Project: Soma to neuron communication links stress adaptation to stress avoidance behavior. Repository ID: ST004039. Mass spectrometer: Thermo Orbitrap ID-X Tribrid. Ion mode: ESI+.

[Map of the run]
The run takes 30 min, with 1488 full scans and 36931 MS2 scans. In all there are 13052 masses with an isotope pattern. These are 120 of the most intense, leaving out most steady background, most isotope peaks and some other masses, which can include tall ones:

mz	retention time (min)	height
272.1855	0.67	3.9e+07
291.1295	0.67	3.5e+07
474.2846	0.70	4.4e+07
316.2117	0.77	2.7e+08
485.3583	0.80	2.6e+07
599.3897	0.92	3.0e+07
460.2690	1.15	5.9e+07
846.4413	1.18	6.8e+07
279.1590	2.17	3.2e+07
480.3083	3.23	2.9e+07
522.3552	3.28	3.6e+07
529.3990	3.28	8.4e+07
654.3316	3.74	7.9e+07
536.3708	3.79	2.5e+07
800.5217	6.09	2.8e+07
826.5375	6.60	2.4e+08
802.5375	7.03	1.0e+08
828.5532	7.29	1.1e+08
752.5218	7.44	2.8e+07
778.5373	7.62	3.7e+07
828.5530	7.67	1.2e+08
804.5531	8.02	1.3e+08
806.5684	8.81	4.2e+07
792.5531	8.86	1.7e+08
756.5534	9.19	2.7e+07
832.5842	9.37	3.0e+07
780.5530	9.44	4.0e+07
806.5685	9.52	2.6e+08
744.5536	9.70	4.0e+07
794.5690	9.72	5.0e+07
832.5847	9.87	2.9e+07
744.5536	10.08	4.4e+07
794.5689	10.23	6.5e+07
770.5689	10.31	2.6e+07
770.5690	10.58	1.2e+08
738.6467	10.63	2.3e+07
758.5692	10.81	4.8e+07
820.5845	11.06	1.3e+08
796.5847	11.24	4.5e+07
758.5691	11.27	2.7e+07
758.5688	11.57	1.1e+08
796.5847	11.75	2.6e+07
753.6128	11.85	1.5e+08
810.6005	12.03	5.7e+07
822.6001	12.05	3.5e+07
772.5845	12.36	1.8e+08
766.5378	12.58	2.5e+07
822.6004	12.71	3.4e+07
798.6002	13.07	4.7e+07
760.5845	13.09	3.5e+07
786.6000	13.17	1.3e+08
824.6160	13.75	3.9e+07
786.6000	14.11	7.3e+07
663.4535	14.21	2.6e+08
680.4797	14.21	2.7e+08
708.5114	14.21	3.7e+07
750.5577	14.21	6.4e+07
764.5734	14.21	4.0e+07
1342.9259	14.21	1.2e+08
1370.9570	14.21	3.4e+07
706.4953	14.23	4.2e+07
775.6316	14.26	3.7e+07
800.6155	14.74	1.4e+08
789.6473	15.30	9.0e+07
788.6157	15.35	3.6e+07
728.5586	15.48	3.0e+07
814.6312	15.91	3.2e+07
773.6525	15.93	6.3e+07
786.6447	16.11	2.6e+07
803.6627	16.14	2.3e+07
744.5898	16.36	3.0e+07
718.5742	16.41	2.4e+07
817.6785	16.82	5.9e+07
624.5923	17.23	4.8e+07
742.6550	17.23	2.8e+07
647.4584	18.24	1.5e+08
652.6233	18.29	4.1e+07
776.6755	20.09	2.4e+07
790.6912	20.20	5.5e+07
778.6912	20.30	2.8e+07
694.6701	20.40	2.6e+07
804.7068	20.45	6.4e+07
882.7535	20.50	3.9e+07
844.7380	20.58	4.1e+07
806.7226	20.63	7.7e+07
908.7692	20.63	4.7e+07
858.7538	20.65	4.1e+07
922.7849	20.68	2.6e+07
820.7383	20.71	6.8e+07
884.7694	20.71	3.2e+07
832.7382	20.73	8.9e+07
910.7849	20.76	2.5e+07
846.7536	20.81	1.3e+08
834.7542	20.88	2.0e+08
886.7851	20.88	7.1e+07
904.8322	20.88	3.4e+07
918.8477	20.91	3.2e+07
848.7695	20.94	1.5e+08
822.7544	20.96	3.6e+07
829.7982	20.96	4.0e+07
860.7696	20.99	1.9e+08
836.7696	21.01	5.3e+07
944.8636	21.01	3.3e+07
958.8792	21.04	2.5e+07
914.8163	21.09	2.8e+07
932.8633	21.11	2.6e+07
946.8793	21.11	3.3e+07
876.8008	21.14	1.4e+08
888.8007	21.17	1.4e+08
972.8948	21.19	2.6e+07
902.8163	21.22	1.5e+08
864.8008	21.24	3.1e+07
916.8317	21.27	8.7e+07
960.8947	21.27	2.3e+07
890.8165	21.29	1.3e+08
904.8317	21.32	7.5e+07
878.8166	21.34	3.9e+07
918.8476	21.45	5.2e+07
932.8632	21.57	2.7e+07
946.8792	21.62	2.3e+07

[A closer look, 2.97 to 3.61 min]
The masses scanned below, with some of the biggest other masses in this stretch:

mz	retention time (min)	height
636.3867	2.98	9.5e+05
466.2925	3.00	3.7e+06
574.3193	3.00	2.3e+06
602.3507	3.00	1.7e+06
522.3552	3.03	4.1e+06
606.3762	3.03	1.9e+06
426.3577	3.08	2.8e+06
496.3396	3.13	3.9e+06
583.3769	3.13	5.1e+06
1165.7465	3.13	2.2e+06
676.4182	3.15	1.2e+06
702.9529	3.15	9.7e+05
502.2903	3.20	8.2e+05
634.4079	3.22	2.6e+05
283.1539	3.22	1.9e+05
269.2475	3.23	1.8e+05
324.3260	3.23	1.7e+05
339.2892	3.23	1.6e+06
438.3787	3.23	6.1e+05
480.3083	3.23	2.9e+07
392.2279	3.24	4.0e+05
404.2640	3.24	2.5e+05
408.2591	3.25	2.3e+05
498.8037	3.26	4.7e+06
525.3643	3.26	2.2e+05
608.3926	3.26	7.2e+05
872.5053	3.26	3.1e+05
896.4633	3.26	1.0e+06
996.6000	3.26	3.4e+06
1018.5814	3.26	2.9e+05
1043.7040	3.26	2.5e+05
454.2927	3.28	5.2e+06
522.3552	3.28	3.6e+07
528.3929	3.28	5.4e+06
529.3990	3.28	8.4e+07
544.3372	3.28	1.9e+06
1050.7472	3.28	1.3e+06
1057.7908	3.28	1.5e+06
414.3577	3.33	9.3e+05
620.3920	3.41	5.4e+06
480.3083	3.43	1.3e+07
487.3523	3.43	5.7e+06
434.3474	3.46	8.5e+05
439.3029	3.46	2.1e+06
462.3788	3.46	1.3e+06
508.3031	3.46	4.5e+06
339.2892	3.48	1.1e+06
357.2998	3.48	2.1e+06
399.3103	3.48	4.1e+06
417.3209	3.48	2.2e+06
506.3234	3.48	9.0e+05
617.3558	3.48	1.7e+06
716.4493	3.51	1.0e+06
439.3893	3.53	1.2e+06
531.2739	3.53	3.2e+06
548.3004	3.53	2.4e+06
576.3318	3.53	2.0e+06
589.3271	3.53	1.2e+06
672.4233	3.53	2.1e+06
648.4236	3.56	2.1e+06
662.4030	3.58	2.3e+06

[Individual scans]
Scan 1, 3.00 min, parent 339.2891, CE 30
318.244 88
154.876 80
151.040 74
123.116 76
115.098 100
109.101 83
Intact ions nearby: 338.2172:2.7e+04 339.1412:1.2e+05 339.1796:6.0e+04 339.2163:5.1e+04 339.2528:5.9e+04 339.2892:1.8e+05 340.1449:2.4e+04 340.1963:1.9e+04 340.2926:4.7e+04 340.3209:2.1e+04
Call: Ion formula C21H39O3+; adduct and structure open. This scan alone may not settle the call. Much of the strong signal is not assigned to this ion. The spectrum may be mixed.

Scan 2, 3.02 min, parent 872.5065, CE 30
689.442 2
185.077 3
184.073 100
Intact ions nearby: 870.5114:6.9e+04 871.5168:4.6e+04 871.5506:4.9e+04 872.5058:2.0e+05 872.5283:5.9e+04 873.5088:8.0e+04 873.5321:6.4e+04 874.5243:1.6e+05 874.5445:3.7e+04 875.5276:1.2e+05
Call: Best ion formula, uncertain: C46H76NNaO11P+. Another ion of the same compound would help confirm this. (p = 0.52)

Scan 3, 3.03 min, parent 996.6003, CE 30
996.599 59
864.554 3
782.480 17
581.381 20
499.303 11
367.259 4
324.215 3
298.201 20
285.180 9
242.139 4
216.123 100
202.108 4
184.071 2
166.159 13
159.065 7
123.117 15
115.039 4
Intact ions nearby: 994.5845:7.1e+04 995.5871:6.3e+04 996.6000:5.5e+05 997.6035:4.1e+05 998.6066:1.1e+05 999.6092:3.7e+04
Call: Fragments with one fitting formula: 166.159 C11H20N+, 159.065 C7H11O4+, 123.117 C9H15+. No formula scored well. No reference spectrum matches.

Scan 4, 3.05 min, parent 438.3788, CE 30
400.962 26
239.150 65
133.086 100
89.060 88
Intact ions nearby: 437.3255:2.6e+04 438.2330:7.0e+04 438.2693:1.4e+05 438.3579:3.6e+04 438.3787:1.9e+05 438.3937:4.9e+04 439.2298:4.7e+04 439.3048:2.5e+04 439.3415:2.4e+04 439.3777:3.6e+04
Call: Ion C23H52NO6+, likely [M+NH4]+ of C23H48O6; structure open. (p = 0.92) Class: Organooxygen compounds. This scan alone may not settle the call. The spectrum may be mixed.

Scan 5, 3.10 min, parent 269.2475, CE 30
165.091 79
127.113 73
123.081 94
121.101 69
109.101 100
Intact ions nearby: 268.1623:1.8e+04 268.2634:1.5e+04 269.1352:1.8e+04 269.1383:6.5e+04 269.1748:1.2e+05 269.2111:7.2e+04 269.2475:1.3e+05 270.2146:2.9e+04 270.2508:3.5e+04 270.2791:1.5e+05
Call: Best ion formula, uncertain: C17H33O2+. (p = 0.65) The spectrum may be mixed.
Peaks:
109.101 = C8H13+ (loss of C9H20O2)
121.101 = C9H13+
123.081 = C8H11O+

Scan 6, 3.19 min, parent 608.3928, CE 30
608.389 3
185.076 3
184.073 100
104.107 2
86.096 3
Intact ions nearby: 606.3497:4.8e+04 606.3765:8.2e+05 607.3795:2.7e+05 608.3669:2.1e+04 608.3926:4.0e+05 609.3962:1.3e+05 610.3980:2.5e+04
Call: Ion formula C30H59NO9P+; adduct and structure open. (p = 0.96). Class: Glycerophospholipids.
Peaks:
184.073 = C5H15NO4P+
608.389 = C30H59NO9P+ (precursor)

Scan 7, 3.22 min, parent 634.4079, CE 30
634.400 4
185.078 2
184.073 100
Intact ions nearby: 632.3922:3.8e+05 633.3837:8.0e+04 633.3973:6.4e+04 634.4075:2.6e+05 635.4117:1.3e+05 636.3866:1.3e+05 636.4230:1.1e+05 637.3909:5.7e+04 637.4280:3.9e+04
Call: Tentatively the lipid PS 26:0 (C32H62NO10P, [M+H-H2O]+). This scan alone may not settle the call. (p = 0.67).
Peaks:
184.073 = C5H15NO4P+
634.400 = C32H61NO9P+ (precursor)

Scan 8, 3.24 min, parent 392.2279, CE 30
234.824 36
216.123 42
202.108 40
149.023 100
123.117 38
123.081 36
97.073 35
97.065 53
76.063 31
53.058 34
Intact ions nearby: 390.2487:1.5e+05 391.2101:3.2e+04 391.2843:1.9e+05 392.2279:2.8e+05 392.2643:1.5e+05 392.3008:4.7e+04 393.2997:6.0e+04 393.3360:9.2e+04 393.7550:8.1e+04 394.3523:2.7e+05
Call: Best ion formula, uncertain: C18H34NO8+. This scan alone may not settle the call. (p = 0.71).
Peaks:
97.065 = C6H9O+
123.081 = C8H11O+
123.117 = C9H15+
149.023 = C8H5O3+
216.123 = C10H18NO4+ (loss of C8H16O4)

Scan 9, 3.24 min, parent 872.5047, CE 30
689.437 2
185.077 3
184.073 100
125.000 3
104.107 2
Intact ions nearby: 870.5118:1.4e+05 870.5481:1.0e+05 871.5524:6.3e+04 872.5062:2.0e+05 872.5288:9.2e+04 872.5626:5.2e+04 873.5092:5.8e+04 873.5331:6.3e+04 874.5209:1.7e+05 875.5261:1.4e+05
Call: Best ion formula, uncertain: C46H76NNaO11P+. Another ion of the same compound would help confirm this. (p = 0.81)

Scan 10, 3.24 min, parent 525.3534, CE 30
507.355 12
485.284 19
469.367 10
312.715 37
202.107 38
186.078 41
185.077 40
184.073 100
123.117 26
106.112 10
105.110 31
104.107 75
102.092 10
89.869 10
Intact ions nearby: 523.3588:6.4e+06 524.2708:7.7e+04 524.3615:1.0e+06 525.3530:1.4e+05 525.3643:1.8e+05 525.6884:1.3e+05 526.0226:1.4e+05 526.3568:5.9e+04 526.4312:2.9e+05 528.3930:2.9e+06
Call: Fragments with one fitting formula: 123.117 C9H15+, 104.107 C5H14NO+. Commonly read as 104.107 (choline), though other structures fit. No formula scored well. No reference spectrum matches. The spectrum may be mixed.

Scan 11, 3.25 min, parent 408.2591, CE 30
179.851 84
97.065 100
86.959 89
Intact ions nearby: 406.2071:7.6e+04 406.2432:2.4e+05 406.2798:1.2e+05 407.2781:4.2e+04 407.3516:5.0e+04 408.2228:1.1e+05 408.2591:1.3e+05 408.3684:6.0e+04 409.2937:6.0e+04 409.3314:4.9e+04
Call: Best ion formula, uncertain: C19H38NO8+. Another ion of the same compound would help confirm this. The spectrum may be mixed.

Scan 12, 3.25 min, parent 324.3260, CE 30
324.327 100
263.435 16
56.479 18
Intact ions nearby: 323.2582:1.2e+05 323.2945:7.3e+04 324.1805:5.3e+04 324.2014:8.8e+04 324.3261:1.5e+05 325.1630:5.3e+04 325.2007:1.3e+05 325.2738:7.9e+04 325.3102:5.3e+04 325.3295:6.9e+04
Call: Ion formula C21H42NO+; adduct and structure open. This scan alone may not settle the call. The spectrum may be mixed.

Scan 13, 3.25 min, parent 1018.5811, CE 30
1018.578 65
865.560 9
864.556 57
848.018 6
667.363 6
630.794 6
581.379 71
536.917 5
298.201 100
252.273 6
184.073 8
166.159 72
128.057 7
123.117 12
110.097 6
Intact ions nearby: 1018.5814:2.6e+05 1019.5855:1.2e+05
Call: Fragments with one fitting formula: 166.159 C11H20N+, 123.117 C9H15+. No formula scored well. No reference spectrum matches.

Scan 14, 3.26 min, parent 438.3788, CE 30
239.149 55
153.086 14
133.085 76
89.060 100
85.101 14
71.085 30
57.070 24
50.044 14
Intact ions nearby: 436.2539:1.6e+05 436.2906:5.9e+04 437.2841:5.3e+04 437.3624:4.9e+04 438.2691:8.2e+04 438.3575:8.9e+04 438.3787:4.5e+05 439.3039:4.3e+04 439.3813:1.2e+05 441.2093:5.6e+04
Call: Ion C23H52NO6+, likely [M+NH4]+ of C23H48O6; structure open. (p = 0.96). Class: Organooxygen compounds.
Peaks:
57.070 = C4H9+
71.085 = C5H11+
85.101 = C6H13+
239.149 = C10H23O6+ (loss of C13H29N)

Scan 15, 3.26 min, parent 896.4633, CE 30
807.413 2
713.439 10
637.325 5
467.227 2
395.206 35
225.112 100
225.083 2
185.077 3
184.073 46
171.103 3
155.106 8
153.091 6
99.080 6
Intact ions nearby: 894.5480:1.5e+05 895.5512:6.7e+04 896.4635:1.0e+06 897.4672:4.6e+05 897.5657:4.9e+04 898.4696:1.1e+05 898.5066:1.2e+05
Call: Fragments with one fitting formula: 155.106 C9H15O2+, 153.091 C9H13O2+, 99.080 C6H11O+. No formula scored well. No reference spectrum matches.

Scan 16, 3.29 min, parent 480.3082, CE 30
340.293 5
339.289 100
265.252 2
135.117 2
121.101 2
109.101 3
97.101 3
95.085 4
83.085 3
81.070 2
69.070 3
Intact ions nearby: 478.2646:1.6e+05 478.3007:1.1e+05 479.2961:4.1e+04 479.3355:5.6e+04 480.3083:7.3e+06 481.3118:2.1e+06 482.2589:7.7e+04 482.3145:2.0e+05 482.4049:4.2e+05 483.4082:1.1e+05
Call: Fragments are those of a lysophosphatidylethanolamine. Mass fits LPE 18:1, C23H46NO7P, as [M+H]+.
Peaks:
339.289 = C21H39O3+ (loss of C2H8NO4P)

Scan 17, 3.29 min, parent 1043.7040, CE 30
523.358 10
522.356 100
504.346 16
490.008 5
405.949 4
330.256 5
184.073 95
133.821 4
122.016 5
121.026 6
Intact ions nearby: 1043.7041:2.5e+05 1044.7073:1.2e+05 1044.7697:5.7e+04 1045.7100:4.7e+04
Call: Ion formula C52H105N2O14P2+; adduct and structure open. (p = 0.90). Class: Glycerophospholipids.
Peaks:
184.073 = C5H15NO4P+
504.346 = C33H46NO3+

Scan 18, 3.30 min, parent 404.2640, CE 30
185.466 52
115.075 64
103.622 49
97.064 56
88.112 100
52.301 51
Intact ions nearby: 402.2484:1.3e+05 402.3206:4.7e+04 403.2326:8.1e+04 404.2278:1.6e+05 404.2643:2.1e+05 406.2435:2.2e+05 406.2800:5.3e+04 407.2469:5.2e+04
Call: Best ion formula, uncertain: C20H38NO7+. This scan alone may not settle the call. (p = 0.83).
Peaks:
88.112 = C5H14N+
97.064 = C6H9O+
115.075 = C6H11O2+

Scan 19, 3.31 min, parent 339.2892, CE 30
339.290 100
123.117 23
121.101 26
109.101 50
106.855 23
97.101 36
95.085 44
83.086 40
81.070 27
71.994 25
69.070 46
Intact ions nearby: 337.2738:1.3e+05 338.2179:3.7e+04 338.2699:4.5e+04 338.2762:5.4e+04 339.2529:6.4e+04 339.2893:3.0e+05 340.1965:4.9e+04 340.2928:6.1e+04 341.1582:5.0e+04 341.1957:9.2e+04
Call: Appears at about the same time as scan 16, whose fragments include this mass, so it may be a piece formed before the scan. Without that clue: Ion formula C21H39O3+; adduct and structure open. Possibly formed in the source. (p = 1.00).
Peaks:
69.070 = C5H9+
81.070 = C6H9+
83.086 = C6H11+
95.085 = C7H11+
97.101 = C7H13+
109.101 = C8H13+
121.101 = C9H13+
123.117 = C9H15+
339.290 = C21H39O3+ (precursor)

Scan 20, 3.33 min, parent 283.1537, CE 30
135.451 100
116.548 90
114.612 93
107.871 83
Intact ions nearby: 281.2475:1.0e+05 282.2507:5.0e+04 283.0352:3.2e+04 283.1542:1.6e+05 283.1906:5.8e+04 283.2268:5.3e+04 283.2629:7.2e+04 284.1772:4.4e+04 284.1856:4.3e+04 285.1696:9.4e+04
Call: Best ion formula, uncertain: C15H23O5+. This scan alone may not settle the call. Much of the strong signal is not assigned to this ion. The spectrum may be mixed.

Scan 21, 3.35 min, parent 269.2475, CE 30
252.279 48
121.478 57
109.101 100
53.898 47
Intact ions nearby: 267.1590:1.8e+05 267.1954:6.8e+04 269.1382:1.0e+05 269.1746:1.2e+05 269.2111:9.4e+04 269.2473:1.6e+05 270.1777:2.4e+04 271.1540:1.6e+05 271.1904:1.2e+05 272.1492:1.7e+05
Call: Ion formula C17H33O2+; adduct and structure open. This scan alone may not settle the call. Much of the strong signal is not assigned to this ion. The spectrum may be mixed.

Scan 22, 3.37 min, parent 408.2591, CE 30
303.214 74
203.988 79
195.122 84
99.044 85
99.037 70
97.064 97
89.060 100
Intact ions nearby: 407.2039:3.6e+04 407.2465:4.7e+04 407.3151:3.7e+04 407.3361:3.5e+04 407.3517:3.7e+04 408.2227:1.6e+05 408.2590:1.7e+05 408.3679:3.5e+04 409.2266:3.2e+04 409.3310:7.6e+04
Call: Best ion formula, uncertain: C19H38NO8+. Another ion of the same compound would help confirm this. (p = 0.55) The spectrum may be mixed.
Peaks:
89.060 = C4H9O2+
97.064 = C6H9O+
99.044 = C5H7O2+
195.122 = C8H19O5+

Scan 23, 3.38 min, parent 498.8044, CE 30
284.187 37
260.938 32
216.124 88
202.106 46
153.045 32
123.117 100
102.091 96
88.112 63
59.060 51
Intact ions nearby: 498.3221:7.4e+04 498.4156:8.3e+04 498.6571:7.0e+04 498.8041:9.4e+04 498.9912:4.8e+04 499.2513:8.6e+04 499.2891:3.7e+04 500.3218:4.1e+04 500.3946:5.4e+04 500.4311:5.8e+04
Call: Likely multiply charged ion. Another ion of the same compound would help confirm this. (p = 0.90) The spectrum may be mixed.

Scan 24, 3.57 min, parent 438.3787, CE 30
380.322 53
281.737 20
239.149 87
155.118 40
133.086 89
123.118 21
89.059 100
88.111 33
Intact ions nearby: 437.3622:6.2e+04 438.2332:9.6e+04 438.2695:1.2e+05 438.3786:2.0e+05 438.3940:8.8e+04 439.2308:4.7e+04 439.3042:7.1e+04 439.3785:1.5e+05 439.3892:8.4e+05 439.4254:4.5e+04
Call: Fragments with one fitting formula: 155.118 C8H15N2O+, 133.086 C6H13O3+, 89.059 C4H9O2+, 88.111 C5H14N+. Commonly read as 133.086 (polyethylene glycol unit), 89.059 (polyethylene glycol unit), though other structures fit. No formula scored well. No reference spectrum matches. The spectrum may be mixed.

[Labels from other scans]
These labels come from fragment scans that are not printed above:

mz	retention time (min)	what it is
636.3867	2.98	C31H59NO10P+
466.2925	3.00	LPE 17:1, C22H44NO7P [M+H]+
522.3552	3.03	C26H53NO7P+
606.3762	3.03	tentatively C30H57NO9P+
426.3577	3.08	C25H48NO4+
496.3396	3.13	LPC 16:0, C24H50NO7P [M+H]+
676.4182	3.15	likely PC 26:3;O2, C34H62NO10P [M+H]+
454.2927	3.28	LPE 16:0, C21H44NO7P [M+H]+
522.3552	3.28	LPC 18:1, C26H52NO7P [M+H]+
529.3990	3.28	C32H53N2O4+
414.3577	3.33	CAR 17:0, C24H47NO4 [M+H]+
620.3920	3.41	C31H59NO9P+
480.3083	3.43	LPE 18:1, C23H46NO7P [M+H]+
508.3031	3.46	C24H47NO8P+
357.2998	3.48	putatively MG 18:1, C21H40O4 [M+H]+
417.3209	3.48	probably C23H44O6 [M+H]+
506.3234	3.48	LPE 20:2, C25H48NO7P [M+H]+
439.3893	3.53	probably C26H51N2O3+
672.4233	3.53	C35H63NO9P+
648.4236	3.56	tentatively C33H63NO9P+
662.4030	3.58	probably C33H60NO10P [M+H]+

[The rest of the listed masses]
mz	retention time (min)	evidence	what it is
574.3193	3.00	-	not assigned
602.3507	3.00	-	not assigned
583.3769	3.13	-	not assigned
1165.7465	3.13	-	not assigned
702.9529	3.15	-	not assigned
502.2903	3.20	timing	probably [M+Na]+ of the molecule that gives 480.3083 (LPE 18:1)
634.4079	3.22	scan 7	tentatively PS 26:0, C32H62NO10P [M+H-H2O]+
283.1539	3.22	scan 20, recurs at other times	tentatively C15H23O5+ (the spectrum may be mixed) (perhaps background, or a peak's tail)
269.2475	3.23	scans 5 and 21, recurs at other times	tentatively C17H33O2+ (the spectrum may be mixed) (perhaps background, or a peak's tail)
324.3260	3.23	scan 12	probably C21H42NO+ (the spectrum may be mixed)
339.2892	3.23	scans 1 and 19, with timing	C21H39O3+, probably an in-source fragment of the molecule that gives 480.3083 (LPE 18:1)
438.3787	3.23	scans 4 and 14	probably C23H48O6 [M+NH4]+ (the spectrum may be mixed)
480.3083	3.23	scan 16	LPE 18:1, C23H46NO7P [M+H]+
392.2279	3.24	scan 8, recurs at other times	tentatively C18H34NO8+ (perhaps background, or a peak's tail)
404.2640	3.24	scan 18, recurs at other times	tentatively C20H38NO7+ (perhaps background, or a peak's tail)
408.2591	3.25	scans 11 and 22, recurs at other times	tentatively C19H38NO8+ (the spectrum may be mixed) (perhaps background, or a peak's tail)
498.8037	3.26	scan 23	probably a multiply charged ion
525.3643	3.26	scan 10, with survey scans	probably an isotope peak of 522.3552
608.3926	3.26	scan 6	C30H59NO9P+
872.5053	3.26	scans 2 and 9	tentatively C46H76NNaO11P+
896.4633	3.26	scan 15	not assigned
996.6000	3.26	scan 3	not assigned
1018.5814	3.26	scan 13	not assigned
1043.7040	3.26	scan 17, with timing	probably [2M+H]+ of the molecule that gives 522.3552 (LPC 18:1)
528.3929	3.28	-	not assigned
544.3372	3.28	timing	probably [M+Na]+ of the molecule that gives 522.3552 (LPC 18:1)
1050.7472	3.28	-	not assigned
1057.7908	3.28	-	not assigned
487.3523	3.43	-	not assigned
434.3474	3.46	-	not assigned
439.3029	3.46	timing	probably [M+Na]+ of the molecule that gives 417.3209 (C23H44O6)
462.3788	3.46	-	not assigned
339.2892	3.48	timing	probably [M+H-H2O]+ of the molecule that gives 357.2998 (putatively MG 18:1)
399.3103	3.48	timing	probably [M+H-H2O]+ of the molecule that gives 417.3209 (C23H44O6)
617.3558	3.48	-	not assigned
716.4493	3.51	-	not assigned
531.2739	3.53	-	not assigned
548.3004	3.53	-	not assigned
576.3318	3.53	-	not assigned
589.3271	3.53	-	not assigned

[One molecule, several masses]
- At 3.23 min, 3 masses probably come from one molecule, LPE 18:1 (C23H46NO7P): 480.3083 [M+H]+, 502.2903 [M+Na]+ and 339.2892 fragment.
- At 3.28 min, 3 masses probably come from one molecule, LPC 18:1 (C26H52NO7P): 522.3552 [M+H]+, 544.3372 [M+Na]+ and 1043.7040 [2M+H]+.
- At 3.48 min, 2 masses probably come from one molecule, putatively MG 18:1 (C21H40O4): 357.2998 [M+H]+ and 339.2892 [M+H-H2O]+.
- At 3.48 min, 3 masses probably come from one molecule, C23H44O6: 417.3209 [M+H]+, 439.3029 [M+Na]+ and 399.3103 [M+H-H2O]+.